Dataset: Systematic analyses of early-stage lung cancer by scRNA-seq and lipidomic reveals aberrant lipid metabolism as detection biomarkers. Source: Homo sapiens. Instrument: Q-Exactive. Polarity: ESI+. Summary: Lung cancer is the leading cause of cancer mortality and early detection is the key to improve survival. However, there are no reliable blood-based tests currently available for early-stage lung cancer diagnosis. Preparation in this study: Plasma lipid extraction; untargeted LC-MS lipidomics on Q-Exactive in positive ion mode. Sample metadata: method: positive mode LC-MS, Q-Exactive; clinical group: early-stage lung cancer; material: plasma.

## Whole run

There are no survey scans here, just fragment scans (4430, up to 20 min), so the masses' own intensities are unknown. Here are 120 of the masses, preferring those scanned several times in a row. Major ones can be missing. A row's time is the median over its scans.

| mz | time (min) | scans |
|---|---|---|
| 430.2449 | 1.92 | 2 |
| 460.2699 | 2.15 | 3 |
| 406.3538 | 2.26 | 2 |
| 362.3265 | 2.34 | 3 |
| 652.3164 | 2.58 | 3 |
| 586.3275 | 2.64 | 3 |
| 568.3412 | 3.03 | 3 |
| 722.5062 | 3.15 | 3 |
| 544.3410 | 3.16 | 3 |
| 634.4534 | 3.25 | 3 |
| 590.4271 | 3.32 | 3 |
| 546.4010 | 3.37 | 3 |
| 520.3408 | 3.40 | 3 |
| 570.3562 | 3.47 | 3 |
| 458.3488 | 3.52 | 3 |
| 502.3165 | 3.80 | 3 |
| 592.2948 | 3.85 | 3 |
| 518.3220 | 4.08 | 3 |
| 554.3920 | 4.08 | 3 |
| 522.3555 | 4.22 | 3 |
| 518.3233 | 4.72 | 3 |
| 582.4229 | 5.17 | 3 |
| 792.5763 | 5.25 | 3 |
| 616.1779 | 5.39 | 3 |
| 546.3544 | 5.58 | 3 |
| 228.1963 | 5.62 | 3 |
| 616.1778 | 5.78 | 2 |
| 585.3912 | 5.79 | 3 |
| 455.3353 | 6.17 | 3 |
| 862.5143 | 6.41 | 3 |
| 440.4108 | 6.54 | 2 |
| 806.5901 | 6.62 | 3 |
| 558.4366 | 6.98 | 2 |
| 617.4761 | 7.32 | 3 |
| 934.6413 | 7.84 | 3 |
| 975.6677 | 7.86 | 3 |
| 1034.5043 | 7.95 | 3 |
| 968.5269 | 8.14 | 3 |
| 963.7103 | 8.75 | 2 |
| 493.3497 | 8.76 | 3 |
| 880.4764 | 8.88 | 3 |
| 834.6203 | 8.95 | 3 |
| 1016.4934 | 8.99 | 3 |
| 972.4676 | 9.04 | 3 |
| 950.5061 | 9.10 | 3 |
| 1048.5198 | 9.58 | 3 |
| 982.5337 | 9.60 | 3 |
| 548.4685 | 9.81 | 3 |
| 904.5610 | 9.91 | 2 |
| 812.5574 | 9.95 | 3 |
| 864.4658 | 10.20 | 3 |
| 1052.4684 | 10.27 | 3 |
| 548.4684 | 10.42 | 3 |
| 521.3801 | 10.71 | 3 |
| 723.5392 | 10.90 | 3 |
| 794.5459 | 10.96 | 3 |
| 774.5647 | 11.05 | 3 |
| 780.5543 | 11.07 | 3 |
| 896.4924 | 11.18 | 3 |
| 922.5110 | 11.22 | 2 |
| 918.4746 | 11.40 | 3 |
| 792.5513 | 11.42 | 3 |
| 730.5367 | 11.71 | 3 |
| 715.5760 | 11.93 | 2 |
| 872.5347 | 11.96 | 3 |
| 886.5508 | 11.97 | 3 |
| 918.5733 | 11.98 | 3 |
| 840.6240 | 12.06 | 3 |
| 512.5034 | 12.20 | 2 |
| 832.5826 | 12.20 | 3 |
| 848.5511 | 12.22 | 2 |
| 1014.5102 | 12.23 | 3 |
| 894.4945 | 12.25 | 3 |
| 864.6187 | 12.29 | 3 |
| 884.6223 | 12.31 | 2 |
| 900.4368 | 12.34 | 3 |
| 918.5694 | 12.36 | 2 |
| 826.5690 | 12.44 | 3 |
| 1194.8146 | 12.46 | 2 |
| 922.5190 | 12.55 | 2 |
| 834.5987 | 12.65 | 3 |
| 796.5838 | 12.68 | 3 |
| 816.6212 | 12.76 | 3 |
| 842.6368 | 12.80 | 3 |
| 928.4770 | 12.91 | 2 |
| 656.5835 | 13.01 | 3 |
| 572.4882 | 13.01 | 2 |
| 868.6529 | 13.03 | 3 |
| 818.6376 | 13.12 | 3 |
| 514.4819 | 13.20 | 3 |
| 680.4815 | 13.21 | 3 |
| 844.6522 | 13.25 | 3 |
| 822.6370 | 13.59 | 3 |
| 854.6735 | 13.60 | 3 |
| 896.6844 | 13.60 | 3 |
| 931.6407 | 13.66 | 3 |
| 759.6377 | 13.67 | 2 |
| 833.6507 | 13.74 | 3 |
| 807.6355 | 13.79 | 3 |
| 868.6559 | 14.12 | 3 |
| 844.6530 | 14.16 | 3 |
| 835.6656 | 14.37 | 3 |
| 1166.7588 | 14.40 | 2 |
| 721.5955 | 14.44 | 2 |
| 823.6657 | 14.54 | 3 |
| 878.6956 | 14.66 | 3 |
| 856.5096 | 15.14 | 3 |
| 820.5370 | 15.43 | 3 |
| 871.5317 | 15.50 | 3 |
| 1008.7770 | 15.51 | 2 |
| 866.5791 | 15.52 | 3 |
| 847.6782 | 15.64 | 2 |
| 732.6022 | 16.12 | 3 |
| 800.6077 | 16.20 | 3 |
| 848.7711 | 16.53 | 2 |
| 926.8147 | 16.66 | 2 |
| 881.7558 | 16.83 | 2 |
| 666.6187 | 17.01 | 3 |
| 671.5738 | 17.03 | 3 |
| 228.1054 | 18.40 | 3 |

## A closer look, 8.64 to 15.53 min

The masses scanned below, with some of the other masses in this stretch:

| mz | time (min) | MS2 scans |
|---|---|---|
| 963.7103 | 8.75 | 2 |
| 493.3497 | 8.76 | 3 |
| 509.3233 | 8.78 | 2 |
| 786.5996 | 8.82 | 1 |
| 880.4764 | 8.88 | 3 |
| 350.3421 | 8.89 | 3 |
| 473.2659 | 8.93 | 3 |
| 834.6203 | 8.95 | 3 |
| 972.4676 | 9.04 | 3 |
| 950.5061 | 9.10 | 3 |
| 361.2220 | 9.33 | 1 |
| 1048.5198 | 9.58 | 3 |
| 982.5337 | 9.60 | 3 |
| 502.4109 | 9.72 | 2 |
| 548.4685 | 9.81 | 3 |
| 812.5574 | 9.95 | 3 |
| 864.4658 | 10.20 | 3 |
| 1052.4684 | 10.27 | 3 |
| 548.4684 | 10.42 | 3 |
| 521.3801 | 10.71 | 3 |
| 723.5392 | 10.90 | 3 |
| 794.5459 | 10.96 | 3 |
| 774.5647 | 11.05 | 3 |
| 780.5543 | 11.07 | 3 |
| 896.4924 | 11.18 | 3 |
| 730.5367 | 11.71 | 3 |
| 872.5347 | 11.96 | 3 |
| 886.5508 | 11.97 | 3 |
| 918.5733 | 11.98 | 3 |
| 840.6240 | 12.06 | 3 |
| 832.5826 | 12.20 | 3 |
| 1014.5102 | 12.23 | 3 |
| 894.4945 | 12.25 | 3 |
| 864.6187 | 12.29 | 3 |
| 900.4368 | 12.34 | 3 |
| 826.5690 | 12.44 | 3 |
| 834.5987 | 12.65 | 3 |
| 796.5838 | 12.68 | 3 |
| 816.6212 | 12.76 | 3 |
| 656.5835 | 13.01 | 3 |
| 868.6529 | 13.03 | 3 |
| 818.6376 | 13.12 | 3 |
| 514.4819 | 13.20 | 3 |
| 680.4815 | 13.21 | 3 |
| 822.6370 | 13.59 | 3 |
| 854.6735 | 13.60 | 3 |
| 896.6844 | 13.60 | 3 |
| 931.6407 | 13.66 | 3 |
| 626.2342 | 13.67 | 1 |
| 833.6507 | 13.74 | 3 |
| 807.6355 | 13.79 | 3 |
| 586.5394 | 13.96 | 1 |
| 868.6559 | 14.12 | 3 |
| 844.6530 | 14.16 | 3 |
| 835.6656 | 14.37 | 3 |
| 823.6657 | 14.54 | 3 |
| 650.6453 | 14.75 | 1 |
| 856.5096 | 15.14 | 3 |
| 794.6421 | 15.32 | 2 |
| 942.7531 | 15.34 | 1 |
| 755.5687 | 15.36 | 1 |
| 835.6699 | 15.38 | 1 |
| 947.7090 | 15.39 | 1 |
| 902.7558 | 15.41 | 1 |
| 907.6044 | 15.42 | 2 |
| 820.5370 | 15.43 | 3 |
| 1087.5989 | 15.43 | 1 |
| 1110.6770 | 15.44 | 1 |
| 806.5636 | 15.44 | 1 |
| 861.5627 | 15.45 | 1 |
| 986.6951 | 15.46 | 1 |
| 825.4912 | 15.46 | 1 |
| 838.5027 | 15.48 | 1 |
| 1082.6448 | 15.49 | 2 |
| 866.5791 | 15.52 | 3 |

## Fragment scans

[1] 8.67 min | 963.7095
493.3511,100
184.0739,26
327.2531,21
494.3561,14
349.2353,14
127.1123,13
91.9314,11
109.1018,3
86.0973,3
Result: Ion formula C54H100NaO12+; adduct and structure open. Estimated probability 0.99.
Annotated peaks:
- 349.2353 = C19H34NaO4+
- 127.1123 = C8H15O+

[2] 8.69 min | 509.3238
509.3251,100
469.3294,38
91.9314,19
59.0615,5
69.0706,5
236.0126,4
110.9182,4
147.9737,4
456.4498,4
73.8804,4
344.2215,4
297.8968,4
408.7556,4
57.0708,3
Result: Ion formula probably C27H50KO6+.
Annotated peaks:
- 509.3251 = C27H50KO6+ precursor
- 69.0706 = C5H9+
- 57.0708 = C4H9+

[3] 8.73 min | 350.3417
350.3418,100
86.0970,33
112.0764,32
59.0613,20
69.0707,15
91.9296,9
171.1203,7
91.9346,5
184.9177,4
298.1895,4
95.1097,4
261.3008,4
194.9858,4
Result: Ion C23H44NO+, likely [M+H]+ of C23H43NO; structure open. Estimated probability 0.83.
Annotated peaks:
- 350.3418 = C23H44NO+ precursor
- 112.0764 = C6H10NO+
- 86.0970 = C5H12N+
- 69.0707 = C5H9+

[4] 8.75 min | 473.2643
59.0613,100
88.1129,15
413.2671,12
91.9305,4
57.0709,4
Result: Fragments with one fitting formula: 88.1129 C5H14N+, 59.0613 C2H7N2+. Tentative formulas, best first: C26H37N2O6+ 0.16. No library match.

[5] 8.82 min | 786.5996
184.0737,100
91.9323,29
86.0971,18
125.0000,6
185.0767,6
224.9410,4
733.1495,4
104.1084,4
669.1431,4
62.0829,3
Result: Fragments are those of a phosphatidylcholine. Mass fits PC 36:2, C44H84NO8P, as [M+H]+.
Annotated peaks:
- 184.0737 = C5H15NO4P+
- 125.0000 = C2H6O4P+
- 86.0971 = C5H12N+

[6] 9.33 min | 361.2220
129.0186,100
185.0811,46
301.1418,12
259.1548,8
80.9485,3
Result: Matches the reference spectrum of Tributyl citrate. Formula C18H32O7, ion [M+H]+, structure CCCCOC(=O)CC(O)(CC(=O)OCCCC)C(=O)OCCCC.
Annotated peaks:
- 185.0811 = C9H13O4+ (C9H20O3 lost)
- 129.0186 = C5H5O4+

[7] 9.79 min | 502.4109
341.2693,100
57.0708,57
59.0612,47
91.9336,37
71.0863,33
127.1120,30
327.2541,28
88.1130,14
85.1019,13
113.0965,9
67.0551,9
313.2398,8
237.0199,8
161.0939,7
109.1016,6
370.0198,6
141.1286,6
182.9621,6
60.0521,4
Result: Ion formula probably C28H56NO6+.
Annotated peaks:
- 341.2693 = C20H37O4+ (C8H19NO2 lost)
- 327.2541 = C19H35O4+ (C9H21NO2 lost)
- 313.2398 = C18H33O4+ (C10H23NO2 lost)
- 141.1286 = C9H17O+
- 127.1120 = C8H15O+
- 113.0965 = C7H13O+
- 109.1016 = C8H13+
- 85.1019 = C6H13+
- 71.0863 = C5H11+
- 67.0551 = C5H7+
- 57.0708 = C4H9+

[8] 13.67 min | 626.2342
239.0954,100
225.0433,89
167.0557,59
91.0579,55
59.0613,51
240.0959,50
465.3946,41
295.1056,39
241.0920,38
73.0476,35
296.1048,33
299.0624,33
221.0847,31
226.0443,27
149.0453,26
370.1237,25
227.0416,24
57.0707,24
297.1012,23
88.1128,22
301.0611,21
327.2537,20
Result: Fragments with one fitting formula: 88.1128 C5H14N+, 59.0613 C2H7N2+, 57.0707 C4H9+. No confident formula. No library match.

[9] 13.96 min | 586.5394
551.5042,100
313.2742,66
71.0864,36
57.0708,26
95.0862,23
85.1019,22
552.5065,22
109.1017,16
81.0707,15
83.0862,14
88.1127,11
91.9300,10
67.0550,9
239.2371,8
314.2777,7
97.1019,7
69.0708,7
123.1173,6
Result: Ion formula C35H72NO5+; adduct and structure open. Estimated probability 1.00. Class: Glycerolipids.
Annotated peaks:
- 551.5042 = C35H67O4+ (H2O + NH3 lost)
- 313.2742 = C19H37O3+
- 239.2371 = C16H31O+
- 123.1173 = C9H15+
- 109.1017 = C8H13+
- 97.1019 = C7H13+
- 95.0862 = C7H11+
- 85.1019 = C6H13+
- 83.0862 = C6H11+
- 81.0707 = C6H9+
- 71.0864 = C5H11+
- 69.0708 = C5H9+
- 67.0550 = C5H7+
- 57.0708 = C4H9+

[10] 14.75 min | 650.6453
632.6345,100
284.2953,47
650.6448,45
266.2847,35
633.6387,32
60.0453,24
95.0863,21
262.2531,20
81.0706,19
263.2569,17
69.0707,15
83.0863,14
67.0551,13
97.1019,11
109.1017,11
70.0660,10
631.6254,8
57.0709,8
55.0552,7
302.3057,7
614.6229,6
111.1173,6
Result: Ion formula C42H84NO3+; adduct and structure open. Estimated probability 1.00.
Annotated peaks:
- 650.6448 = C42H84NO3+ precursor
- 632.6345 = C42H82NO2+ (H2O lost)
- 614.6229 = C42H80NO+ (2 H2O lost)
- 302.3057 = C18H40NO2+
- 284.2953 = C18H38NO+
- 266.2847 = C18H36N+
- 262.2531 = C18H32N+
- 111.1173 = C8H15+
- 109.1017 = C8H13+
- 97.1019 = C7H13+
- 95.0863 = C7H11+
- 83.0863 = C6H11+
- 81.0706 = C6H9+
- 70.0660 = C4H8N+
- 69.0707 = C5H9+
- 67.0551 = C5H7+
- 60.0453 = C2H6NO+
- 57.0709 = C4H9+
- 55.0552 = C4H7+

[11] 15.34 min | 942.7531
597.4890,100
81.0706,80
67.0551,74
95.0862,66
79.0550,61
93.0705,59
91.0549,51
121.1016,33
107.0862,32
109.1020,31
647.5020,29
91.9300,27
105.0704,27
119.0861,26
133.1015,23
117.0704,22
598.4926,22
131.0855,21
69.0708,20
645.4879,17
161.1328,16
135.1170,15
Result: Level 3: TG 58:11 | C61H96O6 | [M+NH4]+.
Annotated peaks:
- 647.5020 = C43H67O4+
- 645.4879 = C43H65O4+
- 597.4890 = C39H65O4+
- 161.1328 = C12H17+
- 135.1170 = C10H15+
- 133.1015 = C10H13+
- 131.0855 = C10H11+
- 121.1016 = C9H13+
- 119.0861 = C9H11+
- 117.0704 = C9H9+
- 109.1020 = C8H13+
- 107.0862 = C8H11+
- 105.0704 = C8H9+
- 95.0862 = C7H11+
- 93.0705 = C7H9+
- 91.0549 = C7H7+
- 81.0706 = C6H9+
- 79.0550 = C6H7+
- 69.0708 = C5H9+
- 67.0551 = C5H7+

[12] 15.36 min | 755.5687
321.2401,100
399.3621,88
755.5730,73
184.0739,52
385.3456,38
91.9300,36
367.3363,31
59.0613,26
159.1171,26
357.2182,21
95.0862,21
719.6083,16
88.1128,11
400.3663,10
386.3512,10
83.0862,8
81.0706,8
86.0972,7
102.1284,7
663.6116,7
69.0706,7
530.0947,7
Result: Fragments with one fitting formula: 159.1171 C12H15+, 102.1284 C6H16N+, 95.0862 C7H11+, 88.1128 C5H14N+, 86.0972 C5H12N+, 83.0862 C6H11+, 81.0706 C6H9+, 69.0706 C5H9+, 59.0613 C2H7N2+. Tentative formulas, best first: C42H80N2O7P+ 0.09. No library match.

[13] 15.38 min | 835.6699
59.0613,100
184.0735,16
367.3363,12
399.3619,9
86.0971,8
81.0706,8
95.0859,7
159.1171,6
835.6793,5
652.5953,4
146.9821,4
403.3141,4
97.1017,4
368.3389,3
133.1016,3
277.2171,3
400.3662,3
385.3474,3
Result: Likely the lipid SM 42:2;O2 (C47H93N2O6P, [M+Na]+). This ion alone may not settle the call. Estimated probability 0.86.
Annotated peaks:
- 835.6793 = C47H93N2NaO6P+ precursor
- 159.1171 = C12H15+
- 95.0859 = C7H11+
- 86.0971 = C5H12N+
- 81.0706 = C6H9+
- 59.0613 = C2H7N2+

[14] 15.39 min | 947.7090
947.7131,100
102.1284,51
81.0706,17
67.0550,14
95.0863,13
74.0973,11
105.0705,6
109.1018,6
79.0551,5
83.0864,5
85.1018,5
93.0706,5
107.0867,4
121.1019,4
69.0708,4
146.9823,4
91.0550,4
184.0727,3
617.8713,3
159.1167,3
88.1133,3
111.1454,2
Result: Comes out with scan 11, and together they fit one molecule, C61H96O6, as [M+NH4]+ there and [M+Na]+ here. So this ion is probably C61H96NaO6+.
Annotated peaks:
- 947.7131 = C61H96NaO6+ precursor
- 159.1167 = C12H15+
- 121.1019 = C9H13+
- 109.1018 = C8H13+
- 107.0867 = C8H11+
- 105.0705 = C8H9+
- 95.0863 = C7H11+
- 93.0706 = C7H9+
- 91.0550 = C7H7+
- 85.1018 = C6H13+
- 83.0864 = C6H11+
- 81.0706 = C6H9+
- 79.0551 = C6H7+
- 69.0708 = C5H9+
- 67.0550 = C5H7+

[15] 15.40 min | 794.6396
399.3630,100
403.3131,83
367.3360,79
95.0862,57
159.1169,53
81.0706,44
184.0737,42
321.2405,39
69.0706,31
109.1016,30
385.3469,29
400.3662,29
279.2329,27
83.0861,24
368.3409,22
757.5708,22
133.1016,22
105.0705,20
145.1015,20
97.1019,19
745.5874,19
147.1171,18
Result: Fragments with one fitting formula: 147.1171 C11H15+, 145.1015 C11H13+, 133.1016 C10H13+, 109.1016 C8H13+, 105.0705 C8H9+, 97.1019 C7H13+, 95.0862 C7H11+, 83.0861 C6H11+, 81.0706 C6H9+, 69.0706 C5H9+. No confident formula. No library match.

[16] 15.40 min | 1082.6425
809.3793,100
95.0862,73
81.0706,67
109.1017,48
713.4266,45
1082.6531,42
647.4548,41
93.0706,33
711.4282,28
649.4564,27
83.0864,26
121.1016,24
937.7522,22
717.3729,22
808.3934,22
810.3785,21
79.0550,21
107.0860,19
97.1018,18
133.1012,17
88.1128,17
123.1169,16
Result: Fragments with one fitting formula: 121.1016 C9H13+, 109.1017 C8H13+, 107.0860 C8H11+, 97.1018 C7H13+, 95.0862 C7H11+, 93.0706 C7H9+, 88.1128 C5H14N+, 83.0864 C6H11+, 81.0706 C6H9+, 79.0550 C6H7+. No confident formula. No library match.

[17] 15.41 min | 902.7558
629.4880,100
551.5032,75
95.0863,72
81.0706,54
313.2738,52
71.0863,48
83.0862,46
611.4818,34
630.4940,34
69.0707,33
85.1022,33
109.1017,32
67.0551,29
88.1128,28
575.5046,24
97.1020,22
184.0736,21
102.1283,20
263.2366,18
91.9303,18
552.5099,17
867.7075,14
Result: Fragments with one fitting formula: 109.1017 C8H13+, 102.1283 C6H16N+, 97.1020 C7H13+, 95.0863 C7H11+, 88.1128 C5H14N+, 85.1022 C6H13+, 83.0862 C6H11+, 81.0706 C6H9+, 71.0863 C5H11+, 69.0707 C5H9+, 67.0551 C5H7+. No confident formula. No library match.

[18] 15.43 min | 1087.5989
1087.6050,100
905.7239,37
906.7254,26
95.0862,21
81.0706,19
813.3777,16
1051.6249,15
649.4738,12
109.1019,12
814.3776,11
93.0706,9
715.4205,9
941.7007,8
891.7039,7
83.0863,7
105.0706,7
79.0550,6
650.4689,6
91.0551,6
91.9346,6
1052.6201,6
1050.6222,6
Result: Losses from the precursor: HCl to 1051.6249. Fragments with one fitting formula: 109.1019 C8H13+, 105.0706 C8H9+, 95.0862 C7H11+, 93.0706 C7H9+, 91.0551 C7H7+, 83.0863 C6H11+, 81.0706 C6H9+, 79.0550 C6H7+. No confident formula. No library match.

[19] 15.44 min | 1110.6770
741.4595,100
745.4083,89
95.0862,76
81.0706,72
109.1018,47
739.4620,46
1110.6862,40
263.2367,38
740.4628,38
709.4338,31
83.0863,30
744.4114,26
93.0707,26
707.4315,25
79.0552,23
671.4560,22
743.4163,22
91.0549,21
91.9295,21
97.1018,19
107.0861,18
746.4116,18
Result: Fragments with one fitting formula: 109.1018 C8H13+, 107.0861 C8H11+, 97.1018 C7H13+, 95.0862 C7H11+, 93.0707 C7H9+, 91.0549 C7H7+, 83.0863 C6H11+, 81.0706 C6H9+, 79.0552 C6H7+. No confident formula. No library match.

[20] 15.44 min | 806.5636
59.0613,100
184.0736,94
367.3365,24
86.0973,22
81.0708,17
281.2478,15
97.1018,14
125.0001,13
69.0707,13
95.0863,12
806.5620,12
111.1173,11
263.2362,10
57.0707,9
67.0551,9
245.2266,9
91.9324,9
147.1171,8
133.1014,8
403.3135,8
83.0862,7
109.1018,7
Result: Ion formula probably C46H81NO8P+. This scan alone may not settle the call. Estimated probability 0.78.
Annotated peaks:
- 367.3365 = C27H43+
- 281.2478 = C18H33O2+
- 245.2266 = C18H29+
- 184.0736 = C5H15NO4P+
- 147.1171 = C11H15+
- 133.1014 = C10H13+
- 125.0001 = C2H6O4P+
- 111.1173 = C8H15+
- 109.1018 = C8H13+
- 97.1018 = C7H13+
- 95.0863 = C7H11+
- 86.0973 = C5H12N+
- 83.0862 = C6H11+
- 81.0708 = C6H9+
- 69.0707 = C5H9+
- 67.0551 = C5H7+
- 57.0707 = C4H9+

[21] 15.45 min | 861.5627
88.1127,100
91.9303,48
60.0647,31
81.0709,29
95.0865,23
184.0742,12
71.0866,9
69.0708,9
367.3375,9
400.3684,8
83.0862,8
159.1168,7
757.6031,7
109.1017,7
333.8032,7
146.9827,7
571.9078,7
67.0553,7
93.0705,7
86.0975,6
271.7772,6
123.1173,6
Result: Fragments with one fitting formula: 123.1173 C9H15+, 109.1017 C8H13+, 95.0865 C7H11+, 93.0705 C7H9+, 88.1127 C5H14N+, 86.0975 C5H12N+, 83.0862 C6H11+, 81.0709 C6H9+, 71.0866 C5H11+, 69.0708 C5H9+, 67.0553 C5H7+. No confident formula. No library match.

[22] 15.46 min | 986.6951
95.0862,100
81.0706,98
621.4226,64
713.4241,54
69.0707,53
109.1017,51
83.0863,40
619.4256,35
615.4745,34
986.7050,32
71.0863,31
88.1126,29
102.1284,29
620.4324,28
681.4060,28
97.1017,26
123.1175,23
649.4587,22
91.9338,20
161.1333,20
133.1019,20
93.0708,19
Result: Fragments with one fitting formula: 161.1333 C12H17+, 133.1019 C10H13+, 123.1175 C9H15+, 109.1017 C8H13+, 102.1284 C6H16N+, 97.1017 C7H13+, 95.0862 C7H11+, 93.0708 C7H9+, 88.1126 C5H14N+, 83.0863 C6H11+, 81.0706 C6H9+, 71.0863 C5H11+, 69.0707 C5H9+. No confident formula. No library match.

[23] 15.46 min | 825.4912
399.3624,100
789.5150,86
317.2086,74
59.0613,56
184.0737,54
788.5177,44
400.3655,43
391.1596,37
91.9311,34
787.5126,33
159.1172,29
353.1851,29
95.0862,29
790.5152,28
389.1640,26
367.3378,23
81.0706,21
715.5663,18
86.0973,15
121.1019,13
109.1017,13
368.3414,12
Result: Losses from the precursor: HCl to 789.5150. Fragments with one fitting formula: 159.1172 C12H15+, 121.1019 C9H13+, 109.1017 C8H13+, 95.0862 C7H11+, 86.0973 C5H12N+, 81.0706 C6H9+, 59.0613 C2H7N2+. No confident formula. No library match.

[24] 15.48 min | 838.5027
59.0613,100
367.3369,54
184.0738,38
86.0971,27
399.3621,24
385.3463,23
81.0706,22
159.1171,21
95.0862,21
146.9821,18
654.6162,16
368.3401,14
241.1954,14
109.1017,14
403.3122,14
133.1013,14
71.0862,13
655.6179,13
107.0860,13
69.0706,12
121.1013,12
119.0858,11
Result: Fragments with one fitting formula: 133.1013 C10H13+, 121.1013 C9H13+, 119.0858 C9H11+, 109.1017 C8H13+, 107.0860 C8H11+, 95.0862 C7H11+, 86.0971 C5H12N+, 81.0706 C6H9+, 71.0862 C5H11+, 69.0706 C5H9+, 59.0613 C2H7N2+. No confident formula. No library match.

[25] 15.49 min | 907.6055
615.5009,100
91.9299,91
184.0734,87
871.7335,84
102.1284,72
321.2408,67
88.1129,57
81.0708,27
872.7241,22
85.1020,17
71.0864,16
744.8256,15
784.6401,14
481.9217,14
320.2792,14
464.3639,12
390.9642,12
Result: Fragments with one fitting formula: 102.1284 C6H16N+, 88.1129 C5H14N+, 85.1020 C6H13+, 81.0708 C6H9+, 71.0864 C5H11+. No confident formula. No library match.

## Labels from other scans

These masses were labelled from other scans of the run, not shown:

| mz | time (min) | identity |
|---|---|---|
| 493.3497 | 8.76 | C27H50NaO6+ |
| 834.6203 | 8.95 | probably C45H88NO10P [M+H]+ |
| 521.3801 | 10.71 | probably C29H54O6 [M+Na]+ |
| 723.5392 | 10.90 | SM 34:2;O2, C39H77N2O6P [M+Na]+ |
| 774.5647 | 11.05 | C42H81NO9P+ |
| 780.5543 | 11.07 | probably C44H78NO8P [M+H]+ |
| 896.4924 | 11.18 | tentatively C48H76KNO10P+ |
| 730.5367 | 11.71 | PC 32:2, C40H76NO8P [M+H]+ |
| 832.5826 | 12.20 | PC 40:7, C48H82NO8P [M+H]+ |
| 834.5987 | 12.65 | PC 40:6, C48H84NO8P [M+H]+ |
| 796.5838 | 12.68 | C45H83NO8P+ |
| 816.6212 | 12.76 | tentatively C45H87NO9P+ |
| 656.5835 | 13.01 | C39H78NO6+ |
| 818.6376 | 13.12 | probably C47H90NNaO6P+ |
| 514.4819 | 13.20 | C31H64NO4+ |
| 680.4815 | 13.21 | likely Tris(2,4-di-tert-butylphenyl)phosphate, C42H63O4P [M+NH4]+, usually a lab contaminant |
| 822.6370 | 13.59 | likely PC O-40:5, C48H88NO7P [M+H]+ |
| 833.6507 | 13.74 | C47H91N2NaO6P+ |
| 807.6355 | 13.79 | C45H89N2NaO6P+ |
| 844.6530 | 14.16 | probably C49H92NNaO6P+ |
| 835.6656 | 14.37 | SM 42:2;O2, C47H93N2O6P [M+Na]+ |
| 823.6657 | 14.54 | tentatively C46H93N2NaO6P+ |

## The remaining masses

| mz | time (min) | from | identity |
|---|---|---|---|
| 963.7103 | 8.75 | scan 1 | C54H100NaO12+ |
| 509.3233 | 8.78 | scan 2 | tentatively C27H50KO6+ |
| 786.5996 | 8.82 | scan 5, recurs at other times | PC 36:2, C44H84NO8P [M+H]+ (perhaps background, or a peak's tail) |
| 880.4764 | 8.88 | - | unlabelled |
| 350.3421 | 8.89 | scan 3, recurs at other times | probably C23H43NO [M+H]+ (perhaps background, or a peak's tail) |
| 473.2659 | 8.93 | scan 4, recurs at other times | unlabelled (perhaps background, or a peak's tail) |
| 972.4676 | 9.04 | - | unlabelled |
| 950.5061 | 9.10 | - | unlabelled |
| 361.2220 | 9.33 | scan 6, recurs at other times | putatively Tributyl citrate, C18H32O7 [M+H]+, usually a lab contaminant (perhaps background, or a peak's tail) |
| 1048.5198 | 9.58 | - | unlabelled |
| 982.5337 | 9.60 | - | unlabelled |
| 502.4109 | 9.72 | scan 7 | tentatively C28H56NO6+ |
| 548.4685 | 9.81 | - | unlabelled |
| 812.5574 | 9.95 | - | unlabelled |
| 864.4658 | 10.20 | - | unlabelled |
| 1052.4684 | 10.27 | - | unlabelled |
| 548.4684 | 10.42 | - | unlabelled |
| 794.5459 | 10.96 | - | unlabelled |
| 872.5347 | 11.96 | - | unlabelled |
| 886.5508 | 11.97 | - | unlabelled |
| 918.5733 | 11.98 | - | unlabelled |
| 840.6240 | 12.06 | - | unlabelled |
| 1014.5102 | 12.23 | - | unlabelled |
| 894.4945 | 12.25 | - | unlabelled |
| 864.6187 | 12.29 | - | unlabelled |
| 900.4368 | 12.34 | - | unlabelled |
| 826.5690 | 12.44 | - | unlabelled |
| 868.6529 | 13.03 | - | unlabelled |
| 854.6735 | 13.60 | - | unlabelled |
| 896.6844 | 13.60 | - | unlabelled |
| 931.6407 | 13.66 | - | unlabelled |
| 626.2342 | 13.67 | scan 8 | unlabelled |
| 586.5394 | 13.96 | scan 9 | C35H72NO5+ |
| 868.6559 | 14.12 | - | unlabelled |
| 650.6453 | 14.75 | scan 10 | C42H84NO3+ |
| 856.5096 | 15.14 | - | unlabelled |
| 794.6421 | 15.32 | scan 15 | unlabelled |
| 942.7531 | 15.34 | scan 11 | TG 58:11, C61H96O6 [M+NH4]+ |
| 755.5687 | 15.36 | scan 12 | unlabelled |
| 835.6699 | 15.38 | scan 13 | likely SM 42:2;O2, C47H93N2O6P [M+Na]+ |
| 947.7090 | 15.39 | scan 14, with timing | probably [M+Na]+ of the molecule that gives 942.7531 (TG 58:11) |
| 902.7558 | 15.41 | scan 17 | unlabelled |
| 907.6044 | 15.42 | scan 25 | unlabelled |
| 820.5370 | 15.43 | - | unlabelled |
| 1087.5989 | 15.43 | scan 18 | unlabelled |
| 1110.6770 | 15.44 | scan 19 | unlabelled |
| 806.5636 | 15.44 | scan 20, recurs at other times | tentatively C46H81NO8P+ (perhaps background, or a peak's tail) |
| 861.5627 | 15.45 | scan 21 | unlabelled |
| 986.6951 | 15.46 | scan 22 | unlabelled |
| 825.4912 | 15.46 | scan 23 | unlabelled |
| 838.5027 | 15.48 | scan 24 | unlabelled |
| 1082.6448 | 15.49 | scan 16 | unlabelled |
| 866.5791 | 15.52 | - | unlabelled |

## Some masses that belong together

- At 15.34 min, 2 masses probably come from one molecule, TG 58:11 (C61H96O6): 942.7531 [M+NH4]+ and 947.7090 [M+Na]+.